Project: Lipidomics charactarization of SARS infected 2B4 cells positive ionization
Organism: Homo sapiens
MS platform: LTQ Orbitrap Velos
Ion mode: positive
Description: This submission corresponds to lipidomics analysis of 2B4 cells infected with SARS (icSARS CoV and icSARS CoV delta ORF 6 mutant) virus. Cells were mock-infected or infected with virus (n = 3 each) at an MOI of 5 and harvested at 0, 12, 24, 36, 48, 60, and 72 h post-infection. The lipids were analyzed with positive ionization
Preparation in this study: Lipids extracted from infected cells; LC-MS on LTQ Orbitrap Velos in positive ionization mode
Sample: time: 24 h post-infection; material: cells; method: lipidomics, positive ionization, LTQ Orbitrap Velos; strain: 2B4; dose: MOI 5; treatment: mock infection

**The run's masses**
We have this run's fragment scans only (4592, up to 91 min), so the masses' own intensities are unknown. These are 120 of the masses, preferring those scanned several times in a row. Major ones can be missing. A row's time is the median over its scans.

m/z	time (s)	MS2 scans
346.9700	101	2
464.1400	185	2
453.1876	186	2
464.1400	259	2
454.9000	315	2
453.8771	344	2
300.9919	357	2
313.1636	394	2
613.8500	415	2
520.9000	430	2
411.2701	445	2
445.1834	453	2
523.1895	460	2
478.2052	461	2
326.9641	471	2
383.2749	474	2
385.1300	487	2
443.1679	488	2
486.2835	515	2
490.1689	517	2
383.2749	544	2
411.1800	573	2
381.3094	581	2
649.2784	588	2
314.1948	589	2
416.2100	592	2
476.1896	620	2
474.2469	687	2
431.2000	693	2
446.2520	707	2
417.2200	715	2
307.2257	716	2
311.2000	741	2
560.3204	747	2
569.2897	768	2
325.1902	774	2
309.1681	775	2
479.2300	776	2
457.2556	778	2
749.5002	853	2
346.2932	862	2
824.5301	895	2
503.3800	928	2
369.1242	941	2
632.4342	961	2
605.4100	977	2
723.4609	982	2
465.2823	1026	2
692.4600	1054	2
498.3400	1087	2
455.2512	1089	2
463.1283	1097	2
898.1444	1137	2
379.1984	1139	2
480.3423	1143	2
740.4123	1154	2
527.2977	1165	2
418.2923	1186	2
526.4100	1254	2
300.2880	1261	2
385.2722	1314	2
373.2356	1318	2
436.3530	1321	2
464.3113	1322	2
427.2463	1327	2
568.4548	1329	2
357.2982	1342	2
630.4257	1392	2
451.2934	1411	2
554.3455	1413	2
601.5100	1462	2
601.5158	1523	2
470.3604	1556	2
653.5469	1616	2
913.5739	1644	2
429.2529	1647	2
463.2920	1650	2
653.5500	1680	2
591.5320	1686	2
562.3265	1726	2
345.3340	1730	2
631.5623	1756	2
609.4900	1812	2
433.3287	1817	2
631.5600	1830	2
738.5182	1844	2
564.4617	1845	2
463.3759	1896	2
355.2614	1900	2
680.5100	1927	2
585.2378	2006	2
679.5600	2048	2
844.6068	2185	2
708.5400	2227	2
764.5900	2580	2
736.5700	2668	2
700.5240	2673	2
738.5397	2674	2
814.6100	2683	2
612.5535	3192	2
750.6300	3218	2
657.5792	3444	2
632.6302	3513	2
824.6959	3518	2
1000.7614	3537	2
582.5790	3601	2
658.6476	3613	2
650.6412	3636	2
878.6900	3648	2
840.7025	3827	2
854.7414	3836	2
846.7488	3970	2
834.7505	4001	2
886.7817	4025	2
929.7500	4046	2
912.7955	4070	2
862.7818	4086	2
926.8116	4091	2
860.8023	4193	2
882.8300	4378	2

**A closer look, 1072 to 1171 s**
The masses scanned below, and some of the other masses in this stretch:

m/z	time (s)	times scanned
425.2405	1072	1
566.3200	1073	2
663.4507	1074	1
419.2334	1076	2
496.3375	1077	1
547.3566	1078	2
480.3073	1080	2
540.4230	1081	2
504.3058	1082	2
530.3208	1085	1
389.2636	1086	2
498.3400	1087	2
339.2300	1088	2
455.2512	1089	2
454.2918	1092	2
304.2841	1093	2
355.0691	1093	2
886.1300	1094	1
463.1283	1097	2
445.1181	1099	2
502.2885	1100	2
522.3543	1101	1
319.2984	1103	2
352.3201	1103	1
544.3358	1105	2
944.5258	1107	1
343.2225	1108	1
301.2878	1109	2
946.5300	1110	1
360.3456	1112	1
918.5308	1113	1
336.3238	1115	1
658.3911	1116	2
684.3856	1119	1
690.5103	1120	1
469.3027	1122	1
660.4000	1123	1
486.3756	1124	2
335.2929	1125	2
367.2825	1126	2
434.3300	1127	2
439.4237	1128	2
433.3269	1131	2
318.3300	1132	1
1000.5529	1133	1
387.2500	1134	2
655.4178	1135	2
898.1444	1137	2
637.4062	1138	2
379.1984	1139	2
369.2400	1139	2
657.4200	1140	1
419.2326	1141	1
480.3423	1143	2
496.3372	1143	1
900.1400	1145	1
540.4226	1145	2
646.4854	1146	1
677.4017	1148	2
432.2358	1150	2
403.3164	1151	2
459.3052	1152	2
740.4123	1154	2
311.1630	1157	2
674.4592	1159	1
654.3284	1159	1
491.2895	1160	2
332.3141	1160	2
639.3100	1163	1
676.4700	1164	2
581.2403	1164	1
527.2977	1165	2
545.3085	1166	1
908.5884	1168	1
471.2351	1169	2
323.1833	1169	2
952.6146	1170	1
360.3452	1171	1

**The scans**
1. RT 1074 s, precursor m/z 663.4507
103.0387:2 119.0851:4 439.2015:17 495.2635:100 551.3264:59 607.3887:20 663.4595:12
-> [M+H]+ of C42H63O4P; probably Tris(2,4-di-tert-butylphenyl)phosphate, CC(C)(C)c1ccc(OP(=O)(Oc2ccc(C(C)(C)C)cc2C(C)(C)C)Oc2ccc(C(C)(C)C)cc2C(C)(C)C)c(C(C)(C)C)c1 or a near isomer.
Chance of each structure for C42H63O4P [M+H]+:
- Tris(2,4-di-tert-butylphenyl)phosphate, CC(C)(C)c1ccc(OP(=O)(Oc2ccc(C(C)(C)C)cc2C(C)(C)C)Oc2ccc(C(C)(C)C)cc2C(C)(C)C)c(C(C)(C)C)c1: 0.40
- tris(3,5-ditert-butylphenyl) phosphate, CC(C)(C)c1cc(OP(=O)(Oc2cc(C(C)(C)C)cc(C(C)(C)C)c2)Oc2cc(C(C)(C)C)cc(C(C)(C)C)c2)cc(C(C)(C)C)c1: 0.04
- something else: 0.56
Annotated peaks:
- 607.3887 C38H56O4P+ (C4H8 lost)
- 551.3264 C34H48O4P+ (C8H16 lost)
- 495.2635 C30H40O4P+ (C12H24 lost)
- 439.2015 C26H32O4P+

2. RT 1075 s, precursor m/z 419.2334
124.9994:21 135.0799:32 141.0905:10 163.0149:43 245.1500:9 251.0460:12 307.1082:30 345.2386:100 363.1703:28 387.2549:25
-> Precursor loses C4H8 to 363.1703. Small ions: 141.0905 C8H13O2+, 135.0799 C9H11O+. No formula scored well. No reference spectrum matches.

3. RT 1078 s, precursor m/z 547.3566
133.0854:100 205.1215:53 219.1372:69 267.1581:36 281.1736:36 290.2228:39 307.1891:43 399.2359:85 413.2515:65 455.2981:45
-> Small ions: 133.0854 C6H13O3+. Commonly read as 133.0854 (polyethylene glycol unit), though other structures fit. Tentative formulas, best first: C27H51N2O9+, score 0.36. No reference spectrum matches.

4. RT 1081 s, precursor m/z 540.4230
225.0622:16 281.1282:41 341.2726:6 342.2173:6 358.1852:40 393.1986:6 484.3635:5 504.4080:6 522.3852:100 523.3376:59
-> The ion is C31H58NO6+. A better scan would help confirm this. Much of the strong signal is not assigned to this ion.

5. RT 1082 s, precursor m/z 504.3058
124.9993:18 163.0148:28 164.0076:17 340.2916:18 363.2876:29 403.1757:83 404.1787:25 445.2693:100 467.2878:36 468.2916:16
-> Tentative composition C25H47NO7P+.

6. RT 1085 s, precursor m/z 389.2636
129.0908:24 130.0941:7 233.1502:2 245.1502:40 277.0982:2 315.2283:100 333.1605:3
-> Small ions: 129.0908 C7H13O2+. Tentative formulas, best first: C22H38NaO4+, score 0.08. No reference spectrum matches.

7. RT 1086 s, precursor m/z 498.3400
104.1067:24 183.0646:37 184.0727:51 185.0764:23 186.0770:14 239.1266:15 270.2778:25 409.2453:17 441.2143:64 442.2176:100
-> Small ions: 104.1067 C5H14NO+. Commonly read as 104.1067 (choline), though other structures fit. No formula scored well. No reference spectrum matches.

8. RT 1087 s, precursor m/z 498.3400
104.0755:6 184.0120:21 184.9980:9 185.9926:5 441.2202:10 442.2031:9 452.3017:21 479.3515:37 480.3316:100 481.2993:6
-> Tentative composition C27H48NO7+.
Annotated peaks:
- 480.3316 C27H46NO6+ (H2O lost)

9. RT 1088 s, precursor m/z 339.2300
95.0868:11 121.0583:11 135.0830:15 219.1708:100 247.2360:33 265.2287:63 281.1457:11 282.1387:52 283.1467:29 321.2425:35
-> The ion is C23H31O2+. A better scan would help confirm this. Much of the strong signal is not assigned to this ion.

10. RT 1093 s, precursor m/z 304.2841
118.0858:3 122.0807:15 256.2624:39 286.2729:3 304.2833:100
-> Tentatively N,N-bis(2-hydroxyethyl)tridecan-1-amine oxide, CCCCCCCCCCCCC[N+]([O-])(CCO)CCO or a related isomer (C17H37NO3, [M+H]+).
Chance of each structure for C17H37NO3 [M+H]+:
- N,N-bis(2-hydroxyethyl)tridecan-1-amine oxide, CCCCCCCCCCCCC[N+]([O-])(CCO)CCO: 0.40
- something else: 0.60
Annotated peaks:
- 304.2833 C17H38NO3+ precursor
- 286.2729 C17H36NO2+ (H2O lost)
- 256.2624 C16H34NO+ (CH4O2 lost)
- 122.0807 C4H12NO3+ (C13H26 lost)
- 118.0858 C5H12NO2+ (C12H26O lost)

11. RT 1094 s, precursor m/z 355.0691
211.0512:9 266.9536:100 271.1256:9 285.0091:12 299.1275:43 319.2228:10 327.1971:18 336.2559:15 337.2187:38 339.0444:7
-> Likely siloxane background ion. A better scan would help confirm this.

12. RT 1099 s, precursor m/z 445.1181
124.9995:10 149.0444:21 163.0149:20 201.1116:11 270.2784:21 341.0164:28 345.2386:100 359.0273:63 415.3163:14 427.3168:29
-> Likely siloxane background ion.

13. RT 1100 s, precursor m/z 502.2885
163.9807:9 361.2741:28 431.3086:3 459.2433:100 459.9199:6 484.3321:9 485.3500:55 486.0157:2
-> The ion is C23H46NNaO7P+. A better scan would help confirm this. Much of the strong signal is not assigned to this ion.

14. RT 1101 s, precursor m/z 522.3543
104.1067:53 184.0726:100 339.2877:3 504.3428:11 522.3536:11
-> Lipid: LPC 18:1 (C26H52NO7P, [M+H]+).
Annotated peaks:
- 522.3536 C26H53NO7P+ precursor
- 504.3428 C26H51NO6P+ (H2O lost)
- 184.0726 C5H15NO4P+
- 104.1067 C5H14NO+

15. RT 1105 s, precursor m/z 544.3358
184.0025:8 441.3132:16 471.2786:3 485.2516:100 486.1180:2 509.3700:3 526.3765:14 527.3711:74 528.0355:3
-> Appears at about the same time as scan 14, and the two masses fit one molecule, C26H52NO7P, as [M+H]+ there and [M+Na]+ here. The ion is then C26H52NNaO7P+.

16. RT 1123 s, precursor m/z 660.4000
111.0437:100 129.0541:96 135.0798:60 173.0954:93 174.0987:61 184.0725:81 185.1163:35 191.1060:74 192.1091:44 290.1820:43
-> Small ions: 135.0798 C9H11O+, 129.0541 C6H9O3+, 111.0437 C6H7O2+. No formula scored well. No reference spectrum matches.

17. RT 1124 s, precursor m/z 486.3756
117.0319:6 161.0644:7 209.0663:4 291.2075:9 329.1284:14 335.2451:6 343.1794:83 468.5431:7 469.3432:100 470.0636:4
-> Tentative composition C27H52NO6+. A better scan would help confirm this.

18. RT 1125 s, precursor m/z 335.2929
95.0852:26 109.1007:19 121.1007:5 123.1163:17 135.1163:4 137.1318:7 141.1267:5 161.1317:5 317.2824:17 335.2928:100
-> C22H39O2+; most likely C22H38O2 as [M+H]+. No structure assigned. Likely class: Fatty Acyls.
Annotated peaks:
- 335.2928 C22H39O2+ precursor
- 317.2824 C22H37O+ (H2O lost)
- 161.1317 C12H17+ (C10H22O2 lost)
- 141.1267 C9H17O+ (C13H22O lost)
- 137.1318 C10H17+ (C12H22O2 lost)
- 135.1163 C10H15+
- 123.1163 C9H15+
- 121.1007 C9H13+
- 109.1007 C8H13+
- 95.0852 C7H11+

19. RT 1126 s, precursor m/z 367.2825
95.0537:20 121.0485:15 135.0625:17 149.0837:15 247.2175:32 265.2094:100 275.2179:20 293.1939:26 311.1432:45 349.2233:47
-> Tentative composition C22H39O4+. A better scan would help confirm this. Much of the strong signal is not assigned to this ion.

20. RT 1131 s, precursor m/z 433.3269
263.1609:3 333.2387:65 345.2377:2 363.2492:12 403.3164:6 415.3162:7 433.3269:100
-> Precursor loses H2O to 415.3162. Tentative formulas, best first: C25H46NaO4+, score 0.33. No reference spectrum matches.

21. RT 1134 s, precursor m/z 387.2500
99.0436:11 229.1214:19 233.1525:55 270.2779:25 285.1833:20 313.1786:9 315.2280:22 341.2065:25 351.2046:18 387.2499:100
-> C24H35O4+; most likely C24H34O4 as [M+H]+. No structure assigned.
Annotated peaks:
- 387.2499 C24H35O4+ precursor
- 313.1786 C20H25O3+ (C4H10O lost)
- 285.1833 C19H25O2+ (C5H10O2 lost)
- 233.1525 C15H21O2+ (C9H14O2 lost)
- 229.1214 C15H17O2+ (C9H18O2 lost)
- 99.0436 C5H7O2+

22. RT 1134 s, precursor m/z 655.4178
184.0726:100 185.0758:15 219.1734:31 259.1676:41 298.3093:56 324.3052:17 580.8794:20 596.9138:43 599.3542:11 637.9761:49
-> Precursor loses C4H8 to 599.3542. No formula scored well. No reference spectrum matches.

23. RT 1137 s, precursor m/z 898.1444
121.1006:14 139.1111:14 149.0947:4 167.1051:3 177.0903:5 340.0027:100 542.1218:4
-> Small ions: 139.1111 C9H15O+, 121.1006 C9H13+. No formula scored well. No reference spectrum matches.

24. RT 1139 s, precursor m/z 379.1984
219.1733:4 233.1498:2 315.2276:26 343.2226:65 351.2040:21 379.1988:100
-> Tentative composition C20H33ClNaO3+.
Annotated peaks:
- 379.1988 C20H33ClNaO3+ precursor
- 351.2040 C19H33ClNaO2+ (CO lost)
- 343.2226 C20H32NaO3+ (HCl lost)
- 315.2276 C19H32NaO2+ (CHClO lost)
- 219.1733 C15H23O+ (C5H10ClNaO2 lost)

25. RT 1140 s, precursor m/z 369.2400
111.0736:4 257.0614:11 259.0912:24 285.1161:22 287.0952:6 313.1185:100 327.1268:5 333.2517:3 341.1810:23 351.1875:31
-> The ion is C24H33O3+. A better scan would help confirm this. Much of the strong signal is not assigned to this ion.

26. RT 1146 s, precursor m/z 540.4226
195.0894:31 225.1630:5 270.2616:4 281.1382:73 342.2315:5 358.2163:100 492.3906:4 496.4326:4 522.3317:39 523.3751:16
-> Tentative composition C31H58NO6+. A better scan would help confirm this.

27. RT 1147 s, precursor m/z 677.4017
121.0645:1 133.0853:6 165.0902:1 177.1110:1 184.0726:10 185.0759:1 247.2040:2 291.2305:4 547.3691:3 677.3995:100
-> Small ions: 133.0853 C6H13O3+, 121.0645 C8H9O+. Commonly read as 133.0853 (polyethylene glycol unit), though other structures fit. No formula scored well. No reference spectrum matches.

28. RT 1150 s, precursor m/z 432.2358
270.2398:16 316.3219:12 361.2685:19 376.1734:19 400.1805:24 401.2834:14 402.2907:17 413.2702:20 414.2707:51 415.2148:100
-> Tentative composition C24H34NO6+. A better scan would help confirm this.

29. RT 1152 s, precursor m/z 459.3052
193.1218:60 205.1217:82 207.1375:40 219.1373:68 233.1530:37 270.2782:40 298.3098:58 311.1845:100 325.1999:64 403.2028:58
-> Tentative formulas, best first: C23H43N2O7+, score 0.53. Top candidate: [M+H]+ of C23H42N2O7. Under C23H43N2O7+: assigned product ions: 325.1999 C18H29O5+, 311.1845 C17H27O5+, 298.3098 C19H40NO+, 270.2782 C17H36NO+, 233.1530 C15H21O2+, 219.1373 C14H19O2+, 207.1375 C13H19O2+, 205.1217 C13H17O2+, 193.1218 C12H17O2+. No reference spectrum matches.

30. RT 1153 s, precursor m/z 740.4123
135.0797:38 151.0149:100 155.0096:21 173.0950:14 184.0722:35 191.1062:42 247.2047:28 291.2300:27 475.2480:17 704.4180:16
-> No formula scored well. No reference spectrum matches.

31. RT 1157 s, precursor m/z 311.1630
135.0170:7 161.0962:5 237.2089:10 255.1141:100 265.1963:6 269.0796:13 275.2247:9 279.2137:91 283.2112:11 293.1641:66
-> The ion is C20H23O3+. A better scan would help confirm this. Much of the strong signal is not assigned to this ion.

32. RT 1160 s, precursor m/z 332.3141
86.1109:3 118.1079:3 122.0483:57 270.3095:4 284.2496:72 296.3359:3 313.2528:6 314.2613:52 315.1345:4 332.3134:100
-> The ion is C19H42NO3+. A better scan would help confirm this. Much of the strong signal is not assigned to this ion.

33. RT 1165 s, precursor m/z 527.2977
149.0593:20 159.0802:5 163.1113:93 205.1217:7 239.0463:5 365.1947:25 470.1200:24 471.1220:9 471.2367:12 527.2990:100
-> C31H43O7+; most likely C31H42O7 as [M+H]+. No structure assigned.
Chance of each structure:
- CC(C)(C)c1cc(CCC(=O)OCC2(COC(=O)CCc3ccc(O)c(C(C)(C)C)c3)COC2)ccc1O as [M+H]+ (in silico): 0.17
- CC(C)(C)c1cc(CCC(=O)OCC(CO)(CO)COC(=O)CCc2ccc(O)c(C(C)(C)C)c2)ccc1O as [M+H-H2O]+: 0.10
- something else: 0.73
Annotated peaks:
- 527.2990 C31H43O7+ precursor
- 471.2367 C27H35O7+ (C4H8 lost)
- 365.1947 C20H29O6+ (C11H14O lost)
- 205.1217 C13H17O2+
- 163.1113 C11H15O+
- 159.0802 C11H11O+
- 149.0593 C9H9O2+

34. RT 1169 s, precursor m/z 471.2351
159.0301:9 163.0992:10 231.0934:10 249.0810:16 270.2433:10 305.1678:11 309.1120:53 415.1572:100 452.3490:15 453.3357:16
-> The ion is C27H35O7+. A better scan would help confirm this. Much of the strong signal is not assigned to this ion.

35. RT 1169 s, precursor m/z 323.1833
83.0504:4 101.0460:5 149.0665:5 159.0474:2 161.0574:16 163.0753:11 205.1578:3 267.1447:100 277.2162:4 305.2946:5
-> Tentative composition C18H27O5+. A better scan would help confirm this. Much of the strong signal is not assigned to this ion.

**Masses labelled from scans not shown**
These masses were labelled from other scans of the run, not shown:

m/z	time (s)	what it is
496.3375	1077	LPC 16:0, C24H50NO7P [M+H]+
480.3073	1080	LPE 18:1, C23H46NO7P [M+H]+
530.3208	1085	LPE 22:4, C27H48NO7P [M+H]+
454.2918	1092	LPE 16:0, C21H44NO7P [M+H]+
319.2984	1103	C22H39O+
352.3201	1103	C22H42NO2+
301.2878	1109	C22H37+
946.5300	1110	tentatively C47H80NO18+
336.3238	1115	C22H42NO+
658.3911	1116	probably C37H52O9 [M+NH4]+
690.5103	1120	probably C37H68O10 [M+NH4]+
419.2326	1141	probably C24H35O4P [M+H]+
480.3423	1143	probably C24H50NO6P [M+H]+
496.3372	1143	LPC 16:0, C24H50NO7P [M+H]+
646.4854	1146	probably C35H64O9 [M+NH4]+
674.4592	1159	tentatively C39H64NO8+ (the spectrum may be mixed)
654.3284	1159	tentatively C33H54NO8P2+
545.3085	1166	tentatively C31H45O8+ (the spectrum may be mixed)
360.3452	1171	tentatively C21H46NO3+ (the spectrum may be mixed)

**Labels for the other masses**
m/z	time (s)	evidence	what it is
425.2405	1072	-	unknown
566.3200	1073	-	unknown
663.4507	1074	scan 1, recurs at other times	likely Tris(2,4-di-tert-butylphenyl)phosphate or an isomer, C42H63O4P [M+H]+, usually a lab contaminant (perhaps background, or a peak's tail)
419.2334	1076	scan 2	unknown
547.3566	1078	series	likely an ethoxylated polymer, one of a series with steps of C2H4O
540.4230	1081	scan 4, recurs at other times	probably C31H58NO6+ (the spectrum may be mixed) (perhaps background, or a peak's tail)
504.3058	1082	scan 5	tentatively C25H47NO7P+
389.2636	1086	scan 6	unknown
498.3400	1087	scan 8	tentatively C27H48NO7+
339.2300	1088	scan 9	probably C23H31O2+ (the spectrum may be mixed)
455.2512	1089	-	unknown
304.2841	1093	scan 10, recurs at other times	tentatively N,N-bis(2-hydroxyethyl)tridecan-1-amine oxide or an isomer, C17H37NO3 [M+H]+, usually a lab contaminant (perhaps background, or a peak's tail)
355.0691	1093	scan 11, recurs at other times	probably a siloxane background ion (perhaps background, or a peak's tail)
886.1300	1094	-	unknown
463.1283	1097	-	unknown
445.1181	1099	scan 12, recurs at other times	probably a siloxane background ion (perhaps background, or a peak's tail)
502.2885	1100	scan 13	probably C23H46NNaO7P+ (the spectrum may be mixed)
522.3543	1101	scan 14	LPC 18:1, C26H52NO7P [M+H]+
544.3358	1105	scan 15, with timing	probably [M+Na]+ of the molecule that gives 522.3543 (LPC 18:1)
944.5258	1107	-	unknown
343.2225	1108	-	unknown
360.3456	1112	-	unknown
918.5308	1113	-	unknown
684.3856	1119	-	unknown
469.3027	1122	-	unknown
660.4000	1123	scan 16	unknown
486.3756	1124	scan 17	tentatively C27H52NO6+
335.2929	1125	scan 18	probably C22H38O2 [M+H]+
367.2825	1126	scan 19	tentatively C22H39O4+ (the spectrum may be mixed)
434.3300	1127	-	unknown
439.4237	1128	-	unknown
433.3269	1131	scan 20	unknown
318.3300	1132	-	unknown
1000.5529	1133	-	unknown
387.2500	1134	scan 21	probably C24H34O4 [M+H]+
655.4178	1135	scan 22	unknown
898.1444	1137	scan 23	unknown
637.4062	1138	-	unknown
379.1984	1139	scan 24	tentatively C20H33ClNaO3+
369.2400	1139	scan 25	probably C24H33O3+ (the spectrum may be mixed)
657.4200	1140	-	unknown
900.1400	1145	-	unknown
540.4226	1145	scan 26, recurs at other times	tentatively C31H58NO6+ (perhaps background, or a peak's tail)
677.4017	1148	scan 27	unknown
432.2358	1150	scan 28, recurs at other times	tentatively C24H34NO6+ (perhaps background, or a peak's tail)
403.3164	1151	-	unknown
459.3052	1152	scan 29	unknown
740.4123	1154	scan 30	unknown
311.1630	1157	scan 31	probably C20H23O3+ (the spectrum may be mixed)
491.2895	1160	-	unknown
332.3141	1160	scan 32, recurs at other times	probably C19H42NO3+ (the spectrum may be mixed) (perhaps background, or a peak's tail)
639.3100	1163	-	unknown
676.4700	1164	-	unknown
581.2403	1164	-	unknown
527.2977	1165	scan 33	probably C31H42O7 [M+H]+
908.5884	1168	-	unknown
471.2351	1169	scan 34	probably C27H35O7+ (the spectrum may be mixed)
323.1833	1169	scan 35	tentatively C18H27O5+ (the spectrum may be mixed)
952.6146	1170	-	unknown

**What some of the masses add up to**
- At 1101 s, 2 masses probably come from one molecule, LPC 18:1 (C26H52NO7P): 522.3543 [M+H]+ and 544.3358 [M+Na]+.